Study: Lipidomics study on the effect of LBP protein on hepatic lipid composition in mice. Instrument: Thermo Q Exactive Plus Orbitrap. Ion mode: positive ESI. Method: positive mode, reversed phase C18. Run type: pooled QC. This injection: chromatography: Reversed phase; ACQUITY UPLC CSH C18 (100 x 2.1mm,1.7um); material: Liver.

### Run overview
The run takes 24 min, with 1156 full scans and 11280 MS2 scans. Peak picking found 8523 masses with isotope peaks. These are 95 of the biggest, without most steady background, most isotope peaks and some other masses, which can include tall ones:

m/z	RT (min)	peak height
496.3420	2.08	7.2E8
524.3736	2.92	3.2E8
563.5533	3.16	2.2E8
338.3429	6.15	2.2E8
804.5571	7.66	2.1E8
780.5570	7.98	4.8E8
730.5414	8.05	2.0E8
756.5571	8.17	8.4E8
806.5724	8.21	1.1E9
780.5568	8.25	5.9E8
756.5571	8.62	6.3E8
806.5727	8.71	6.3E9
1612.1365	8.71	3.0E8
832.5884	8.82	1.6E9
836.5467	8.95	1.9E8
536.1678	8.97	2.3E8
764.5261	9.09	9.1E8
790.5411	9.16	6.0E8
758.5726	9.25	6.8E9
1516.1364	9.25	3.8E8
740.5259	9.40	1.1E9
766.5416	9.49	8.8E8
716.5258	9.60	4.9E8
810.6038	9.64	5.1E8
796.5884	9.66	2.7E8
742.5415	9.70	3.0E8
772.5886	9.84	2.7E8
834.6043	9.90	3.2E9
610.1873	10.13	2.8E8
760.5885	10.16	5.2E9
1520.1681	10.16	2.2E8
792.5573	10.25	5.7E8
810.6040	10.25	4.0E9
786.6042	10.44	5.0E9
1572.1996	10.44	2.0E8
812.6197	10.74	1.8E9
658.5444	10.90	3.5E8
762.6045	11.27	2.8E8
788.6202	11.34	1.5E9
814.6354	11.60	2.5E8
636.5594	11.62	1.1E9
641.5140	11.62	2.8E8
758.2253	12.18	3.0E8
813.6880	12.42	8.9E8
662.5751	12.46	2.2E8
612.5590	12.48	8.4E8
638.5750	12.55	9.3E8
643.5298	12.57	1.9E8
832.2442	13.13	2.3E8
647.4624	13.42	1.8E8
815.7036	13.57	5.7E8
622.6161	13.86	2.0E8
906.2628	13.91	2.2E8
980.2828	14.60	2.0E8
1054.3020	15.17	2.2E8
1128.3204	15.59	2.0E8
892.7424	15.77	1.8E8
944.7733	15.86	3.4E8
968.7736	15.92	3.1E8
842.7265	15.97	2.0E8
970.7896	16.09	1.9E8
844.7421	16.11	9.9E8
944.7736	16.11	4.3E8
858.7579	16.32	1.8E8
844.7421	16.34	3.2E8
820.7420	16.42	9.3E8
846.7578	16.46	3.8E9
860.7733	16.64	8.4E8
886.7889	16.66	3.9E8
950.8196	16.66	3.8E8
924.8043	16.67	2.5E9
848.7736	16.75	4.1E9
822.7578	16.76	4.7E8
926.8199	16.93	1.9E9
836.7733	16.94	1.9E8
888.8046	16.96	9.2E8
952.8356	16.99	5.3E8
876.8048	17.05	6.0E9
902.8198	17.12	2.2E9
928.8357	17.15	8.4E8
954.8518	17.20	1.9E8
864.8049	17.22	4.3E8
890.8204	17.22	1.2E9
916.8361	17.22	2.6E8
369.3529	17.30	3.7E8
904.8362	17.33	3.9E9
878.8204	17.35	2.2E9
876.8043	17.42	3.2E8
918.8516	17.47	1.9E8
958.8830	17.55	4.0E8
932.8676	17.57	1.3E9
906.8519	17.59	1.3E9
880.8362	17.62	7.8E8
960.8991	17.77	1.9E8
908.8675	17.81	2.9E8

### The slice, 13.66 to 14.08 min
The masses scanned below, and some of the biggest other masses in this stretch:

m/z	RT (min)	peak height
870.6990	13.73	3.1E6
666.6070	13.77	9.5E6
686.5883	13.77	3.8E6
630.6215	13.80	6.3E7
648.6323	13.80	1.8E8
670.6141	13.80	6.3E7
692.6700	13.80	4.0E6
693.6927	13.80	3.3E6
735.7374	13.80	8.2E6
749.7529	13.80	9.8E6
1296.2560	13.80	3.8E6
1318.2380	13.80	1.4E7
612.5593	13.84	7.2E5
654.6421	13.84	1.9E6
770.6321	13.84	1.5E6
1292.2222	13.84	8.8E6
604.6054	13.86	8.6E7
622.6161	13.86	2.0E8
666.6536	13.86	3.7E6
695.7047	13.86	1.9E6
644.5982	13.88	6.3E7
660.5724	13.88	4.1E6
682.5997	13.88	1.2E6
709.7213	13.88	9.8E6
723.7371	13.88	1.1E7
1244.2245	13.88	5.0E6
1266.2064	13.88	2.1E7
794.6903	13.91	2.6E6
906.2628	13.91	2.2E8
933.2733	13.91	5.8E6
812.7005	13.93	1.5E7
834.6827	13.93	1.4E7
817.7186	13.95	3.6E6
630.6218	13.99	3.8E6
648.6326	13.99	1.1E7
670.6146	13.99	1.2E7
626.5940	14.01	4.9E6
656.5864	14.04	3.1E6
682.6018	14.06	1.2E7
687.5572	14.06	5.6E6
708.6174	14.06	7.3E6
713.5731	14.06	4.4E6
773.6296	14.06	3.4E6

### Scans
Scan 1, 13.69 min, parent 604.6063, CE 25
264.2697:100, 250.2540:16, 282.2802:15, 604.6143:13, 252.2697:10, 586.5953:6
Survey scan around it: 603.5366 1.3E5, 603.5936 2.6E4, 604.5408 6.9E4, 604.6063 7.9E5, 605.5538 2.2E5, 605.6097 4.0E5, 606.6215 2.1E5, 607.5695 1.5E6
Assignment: The ion is C40H78NO2+. Class: Sphingolipids.
Annotated peaks: 250.2540: C17H32N+; 252.2697: C17H34N+; 264.2697: C18H34N+; 586.5953: C40H76NO+ (loss of H2O); 604.6143: precursor

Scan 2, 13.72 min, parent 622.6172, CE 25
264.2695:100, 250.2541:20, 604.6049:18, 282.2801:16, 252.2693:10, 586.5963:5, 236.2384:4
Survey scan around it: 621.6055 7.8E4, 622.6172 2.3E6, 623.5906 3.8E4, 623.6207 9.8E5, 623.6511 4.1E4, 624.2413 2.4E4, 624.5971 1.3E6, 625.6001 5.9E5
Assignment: Lipid: Cer 18:1;O2/22:0 (C40H79NO3, [M+H]+).
Annotated peaks: 236.2384: C16H30N+; 250.2541: C17H32N+; 586.5963: C40H76NO+ (loss of 2 H2O)

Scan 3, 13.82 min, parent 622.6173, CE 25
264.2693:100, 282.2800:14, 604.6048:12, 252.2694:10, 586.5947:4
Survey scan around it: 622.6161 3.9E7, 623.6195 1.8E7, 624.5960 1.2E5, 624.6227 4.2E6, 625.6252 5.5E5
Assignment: ceramide; Cer 18:1;O2/22:0; C40H79NO3; [M+H]+.

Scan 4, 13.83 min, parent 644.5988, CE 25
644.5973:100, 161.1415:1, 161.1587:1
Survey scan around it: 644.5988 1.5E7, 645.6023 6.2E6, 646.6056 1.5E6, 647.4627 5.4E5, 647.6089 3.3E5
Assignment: Comes out with scan 2, and the two masses fit one molecule, C40H79NO3, as [M+H]+ there and [M+Na]+ here. [M+Na]+ of Cer 40:1;O2, C40H79NO3. This ion alone may not settle the call.

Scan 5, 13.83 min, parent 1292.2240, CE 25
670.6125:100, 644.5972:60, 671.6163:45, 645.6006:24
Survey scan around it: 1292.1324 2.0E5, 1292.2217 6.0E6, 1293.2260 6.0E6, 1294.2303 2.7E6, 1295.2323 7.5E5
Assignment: Tentative composition C84H159N2O6+. This ion alone may not settle the call. Much of the strong signal is not assigned to this ion.

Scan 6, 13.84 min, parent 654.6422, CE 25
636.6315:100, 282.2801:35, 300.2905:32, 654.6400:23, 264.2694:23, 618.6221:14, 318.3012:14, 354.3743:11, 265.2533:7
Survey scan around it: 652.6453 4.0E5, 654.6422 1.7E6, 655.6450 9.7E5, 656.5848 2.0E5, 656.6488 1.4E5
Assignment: The ion is C41H84NO4+.

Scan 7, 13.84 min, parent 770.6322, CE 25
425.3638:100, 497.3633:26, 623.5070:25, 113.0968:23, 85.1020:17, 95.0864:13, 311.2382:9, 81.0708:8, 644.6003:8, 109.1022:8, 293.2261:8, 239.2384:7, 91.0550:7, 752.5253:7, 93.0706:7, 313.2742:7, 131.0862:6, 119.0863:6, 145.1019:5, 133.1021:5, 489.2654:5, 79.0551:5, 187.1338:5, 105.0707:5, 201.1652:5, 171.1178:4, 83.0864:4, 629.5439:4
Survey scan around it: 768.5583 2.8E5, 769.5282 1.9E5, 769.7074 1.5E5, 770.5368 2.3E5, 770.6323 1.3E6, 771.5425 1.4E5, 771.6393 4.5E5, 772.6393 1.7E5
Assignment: Level 3: TG 45:6 | C48H80O6 | [M+NH4]+. Sum composition; the individual chains are not resolved.
Annotated peaks: 79.0551: C6H7+; 81.0708: C6H9+; 83.0864: C6H11+; 85.1020: C6H13+; 91.0550: C7H7+; 93.0706: C7H9+; 95.0864: C7H11+; 105.0707: C8H9+; 109.1022: C8H13+; 113.0968: C7H13O+; 119.0863: C9H11+; 131.0862: C10H11+; 133.1021: C10H13+; 145.1019: C11H13+; 171.1178: C13H15+; 187.1338: C10H19O3+; 201.1652: C15H21+; 239.2384: C16H31O+; 623.5070: C41H67O4+ (loss of C7H17NO2)

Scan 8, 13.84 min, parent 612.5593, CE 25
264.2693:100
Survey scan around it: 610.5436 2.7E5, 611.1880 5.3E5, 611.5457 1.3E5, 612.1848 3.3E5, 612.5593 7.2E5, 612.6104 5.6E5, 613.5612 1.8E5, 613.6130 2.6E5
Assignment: The ion is C37H74NO5+. This scan alone may not settle the call. The spectrum may be mixed.

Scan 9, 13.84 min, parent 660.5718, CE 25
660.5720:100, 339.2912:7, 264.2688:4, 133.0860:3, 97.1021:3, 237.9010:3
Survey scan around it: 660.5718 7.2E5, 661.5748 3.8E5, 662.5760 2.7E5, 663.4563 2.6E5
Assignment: Comes out with scan 2, and together they fit one molecule, C40H79NO3, as [M+H]+ there and [M+K]+ here. Probably Cer 40:1;O2, C40H79NO3, as [M+K]+. This ion alone may not settle the call.
Annotated peaks: 97.1021: C7H13+; 339.2912: C21H39O3+; 660.5720: precursor

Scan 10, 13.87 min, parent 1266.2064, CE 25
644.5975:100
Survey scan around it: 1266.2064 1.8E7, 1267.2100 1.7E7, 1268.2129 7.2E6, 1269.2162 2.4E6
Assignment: Comes out with scan 2, and the two masses fit one molecule, C40H79NO3, as [M+H]+ there and [2M+Na]+ here. The ion is then C80H158N2NaO6+.

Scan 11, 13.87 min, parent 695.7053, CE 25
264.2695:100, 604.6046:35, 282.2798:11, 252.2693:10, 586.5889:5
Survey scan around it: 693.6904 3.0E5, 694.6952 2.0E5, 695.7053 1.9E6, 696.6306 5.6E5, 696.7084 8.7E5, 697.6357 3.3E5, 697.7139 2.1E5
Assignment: Tentative composition C44H91N2O3+.

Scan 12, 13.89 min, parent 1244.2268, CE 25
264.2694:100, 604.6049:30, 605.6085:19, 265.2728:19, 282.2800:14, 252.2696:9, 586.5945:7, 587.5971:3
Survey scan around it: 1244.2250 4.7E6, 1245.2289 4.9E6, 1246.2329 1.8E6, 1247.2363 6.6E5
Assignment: Comes out with scan 2, and together they fit one molecule, C40H79NO3, as [M+H]+ there and [2M+H]+ here. The ion is then C80H159N2O6+.

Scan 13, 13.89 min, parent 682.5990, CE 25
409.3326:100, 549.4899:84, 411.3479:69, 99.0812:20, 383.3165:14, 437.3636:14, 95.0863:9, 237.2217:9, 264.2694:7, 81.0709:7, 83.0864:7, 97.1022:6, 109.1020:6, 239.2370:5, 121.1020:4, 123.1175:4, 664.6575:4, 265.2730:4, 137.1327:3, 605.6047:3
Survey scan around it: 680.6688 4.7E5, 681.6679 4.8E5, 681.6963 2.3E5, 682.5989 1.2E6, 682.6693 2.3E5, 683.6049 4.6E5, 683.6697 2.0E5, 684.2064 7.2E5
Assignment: Level 3: TG 38:1 | C41H76O6 | [M+NH4]+.
Annotated peaks: 81.0709: C6H9+; 83.0864: C6H11+; 95.0863: C7H11+; 97.1022: C7H13+; 99.0812: C6H11O+; 109.1020: C8H13+; 123.1175: C9H15+

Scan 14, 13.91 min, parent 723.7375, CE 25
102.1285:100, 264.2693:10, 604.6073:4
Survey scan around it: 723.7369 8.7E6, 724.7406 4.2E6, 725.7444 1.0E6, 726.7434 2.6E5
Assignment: By mass alone: 102.1285 C6H16N+. Formula candidates: C46H95N2O3+, score 0.70. The first would be C46H94N2O3 as [M+H]+. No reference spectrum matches.

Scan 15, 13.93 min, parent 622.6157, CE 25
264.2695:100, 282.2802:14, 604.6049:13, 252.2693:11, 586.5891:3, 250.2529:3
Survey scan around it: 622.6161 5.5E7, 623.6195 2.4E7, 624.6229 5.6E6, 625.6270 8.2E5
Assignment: Cer 18:1;O2/22:0, C40H79NO3, [M+H]+; ceramide by its class-specific fragments.

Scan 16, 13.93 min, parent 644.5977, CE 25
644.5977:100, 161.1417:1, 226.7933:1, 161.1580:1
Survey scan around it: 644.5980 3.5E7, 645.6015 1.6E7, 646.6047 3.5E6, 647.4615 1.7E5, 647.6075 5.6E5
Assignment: This mass peaks at the same time as that of scan 2, and the two masses fit one molecule, C40H79NO3, as [M+H]+ there and [M+Na]+ here. A weak lead: Cer 40:1;O2, C40H79NO3, [M+Na]+. This ion alone may not settle the call.

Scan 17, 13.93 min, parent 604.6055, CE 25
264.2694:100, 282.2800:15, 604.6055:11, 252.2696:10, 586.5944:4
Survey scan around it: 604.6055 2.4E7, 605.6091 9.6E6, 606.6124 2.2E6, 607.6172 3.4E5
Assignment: This mass peaks at the same time as that of scan 2, and together they fit one molecule, C40H79NO3, as [M+H]+ there and [M+H-H2O]+ here. That would make the ion C40H78NO2+.

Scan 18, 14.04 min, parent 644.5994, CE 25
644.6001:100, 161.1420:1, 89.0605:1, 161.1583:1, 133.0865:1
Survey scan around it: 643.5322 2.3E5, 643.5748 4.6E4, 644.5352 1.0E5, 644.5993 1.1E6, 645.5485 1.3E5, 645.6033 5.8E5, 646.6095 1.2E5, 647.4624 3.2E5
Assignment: This mass peaks at the same time as that of scan 2, and the two masses fit one molecule, C40H79NO3, as [M+H]+ there and [M+Na]+ here. Probably Cer 40:1;O2, C40H79NO3, as [M+Na]+.

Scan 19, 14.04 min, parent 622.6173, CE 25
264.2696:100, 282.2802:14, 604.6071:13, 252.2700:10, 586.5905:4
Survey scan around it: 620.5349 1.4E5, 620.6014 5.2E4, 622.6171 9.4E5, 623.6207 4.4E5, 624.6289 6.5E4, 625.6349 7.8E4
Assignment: Lipid: Cer 18:1;O2/22:0 (C40H79NO3, [M+H]+).
Annotated peaks: 252.2700: C17H34N+; 604.6071: C40H78NO2+ (loss of H2O)

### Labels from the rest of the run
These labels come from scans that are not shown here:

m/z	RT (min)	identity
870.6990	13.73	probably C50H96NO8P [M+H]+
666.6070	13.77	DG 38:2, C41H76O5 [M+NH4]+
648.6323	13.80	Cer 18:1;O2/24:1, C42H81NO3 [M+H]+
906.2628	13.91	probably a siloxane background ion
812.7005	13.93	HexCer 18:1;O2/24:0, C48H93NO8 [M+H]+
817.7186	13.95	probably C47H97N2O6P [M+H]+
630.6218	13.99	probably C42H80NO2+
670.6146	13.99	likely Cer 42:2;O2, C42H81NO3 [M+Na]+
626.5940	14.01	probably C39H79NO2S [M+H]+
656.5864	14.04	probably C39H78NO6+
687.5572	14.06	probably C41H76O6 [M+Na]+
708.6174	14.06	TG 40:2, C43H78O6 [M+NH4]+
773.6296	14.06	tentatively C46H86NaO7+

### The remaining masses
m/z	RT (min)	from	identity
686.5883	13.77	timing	probably [M+K]+ of the molecule that gives 648.6323 (Cer 18:1;O2/24:1)
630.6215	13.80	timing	probably [M+H-H2O]+ of the molecule that gives 648.6323 (Cer 18:1;O2/24:1)
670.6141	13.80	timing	probably [M+Na]+ of the molecule that gives 648.6323 (Cer 18:1;O2/24:1)
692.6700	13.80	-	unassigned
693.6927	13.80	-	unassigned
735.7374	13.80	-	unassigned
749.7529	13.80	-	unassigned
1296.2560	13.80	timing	probably [2M+H]+ of the molecule that gives 648.6323 (Cer 18:1;O2/24:1)
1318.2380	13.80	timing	probably [2M+Na]+ of the molecule that gives 648.6323 (Cer 18:1;O2/24:1)
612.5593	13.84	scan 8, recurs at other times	probably C37H74NO5+ (the spectrum may be mixed) (perhaps background, or a peak's tail)
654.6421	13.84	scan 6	probably C41H84NO4+
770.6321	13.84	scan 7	TG 45:6, C48H80O6 [M+NH4]+
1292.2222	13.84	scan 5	tentatively C84H159N2O6+ (the spectrum may be mixed)
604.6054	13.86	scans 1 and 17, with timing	probably [M+H-H2O]+ of the molecule that gives 622.6161 (Cer 18:1;O2/22:0)
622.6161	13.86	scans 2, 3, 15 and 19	Cer 18:1;O2/22:0, C40H79NO3 [M+H]+
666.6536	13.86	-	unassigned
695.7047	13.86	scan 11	tentatively C44H91N2O3+
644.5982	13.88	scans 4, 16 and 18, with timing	probably [M+Na]+ of the molecule that gives 622.6161 (Cer 18:1;O2/22:0)
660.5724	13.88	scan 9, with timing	probably [M+K]+ of the molecule that gives 622.6161 (Cer 18:1;O2/22:0)
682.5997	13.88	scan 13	TG 38:1, C41H76O6 [M+NH4]+
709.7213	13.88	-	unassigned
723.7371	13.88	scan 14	unassigned
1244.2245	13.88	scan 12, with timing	probably [2M+H]+ of the molecule that gives 622.6161 (Cer 18:1;O2/22:0)
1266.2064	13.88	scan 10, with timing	probably [2M+Na]+ of the molecule that gives 622.6161 (Cer 18:1;O2/22:0)
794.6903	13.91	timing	probably [M+H-H2O]+ of the molecule that gives 812.7005 (HexCer 18:1;O2/24:0)
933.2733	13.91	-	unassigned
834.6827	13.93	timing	probably [M+Na]+ of the molecule that gives 812.7005 (HexCer 18:1;O2/24:0)
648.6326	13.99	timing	probably [M+H]+ of the molecule that gives 670.6146 (likely Cer 42:2;O2)
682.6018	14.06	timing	probably [M+NH4]+ of the molecule that gives 687.5572 (C41H76O6)
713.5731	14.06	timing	probably [M+Na]+ of the molecule that gives 708.6174 (TG 40:2)

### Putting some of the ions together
- At 13.80 min, 6 masses probably come from one molecule, Cer 18:1;O2/24:1 (C42H81NO3): 648.6323 [M+H]+, 670.6141 [M+Na]+, 686.5883 [M+K]+, 630.6215 [M+H-H2O]+, 1296.2560 [2M+H]+ and 1318.2380 [2M+Na]+.
- At 13.86 min, 6 masses probably come from one molecule, Cer 18:1;O2/22:0 (C40H79NO3): 622.6161 [M+H]+, 644.5982 [M+Na]+, 660.5724 [M+K]+, 604.6054 [M+H-H2O]+, 1244.2245 [2M+H]+ and 1266.2064 [2M+Na]+.
- At 13.93 min, 3 masses probably come from one molecule, HexCer 18:1;O2/24:0 (C48H93NO8): 812.7005 [M+H]+, 834.6827 [M+Na]+ and 794.6903 [M+H-H2O]+.
- At 13.99 min, 2 masses probably come from one molecule, likely Cer 42:2;O2 (C42H81NO3): 670.6146 [M+Na]+ and 648.6326 [M+H]+.
- At 14.06 min, 2 masses probably come from one molecule, TG 40:2 (C43H78O6): 708.6174 [M+NH4]+ and 713.5731 [M+Na]+.
- At 14.06 min, 2 masses probably come from one molecule, C41H76O6: 687.5572 [M+Na]+ and 682.6018 [M+NH4]+.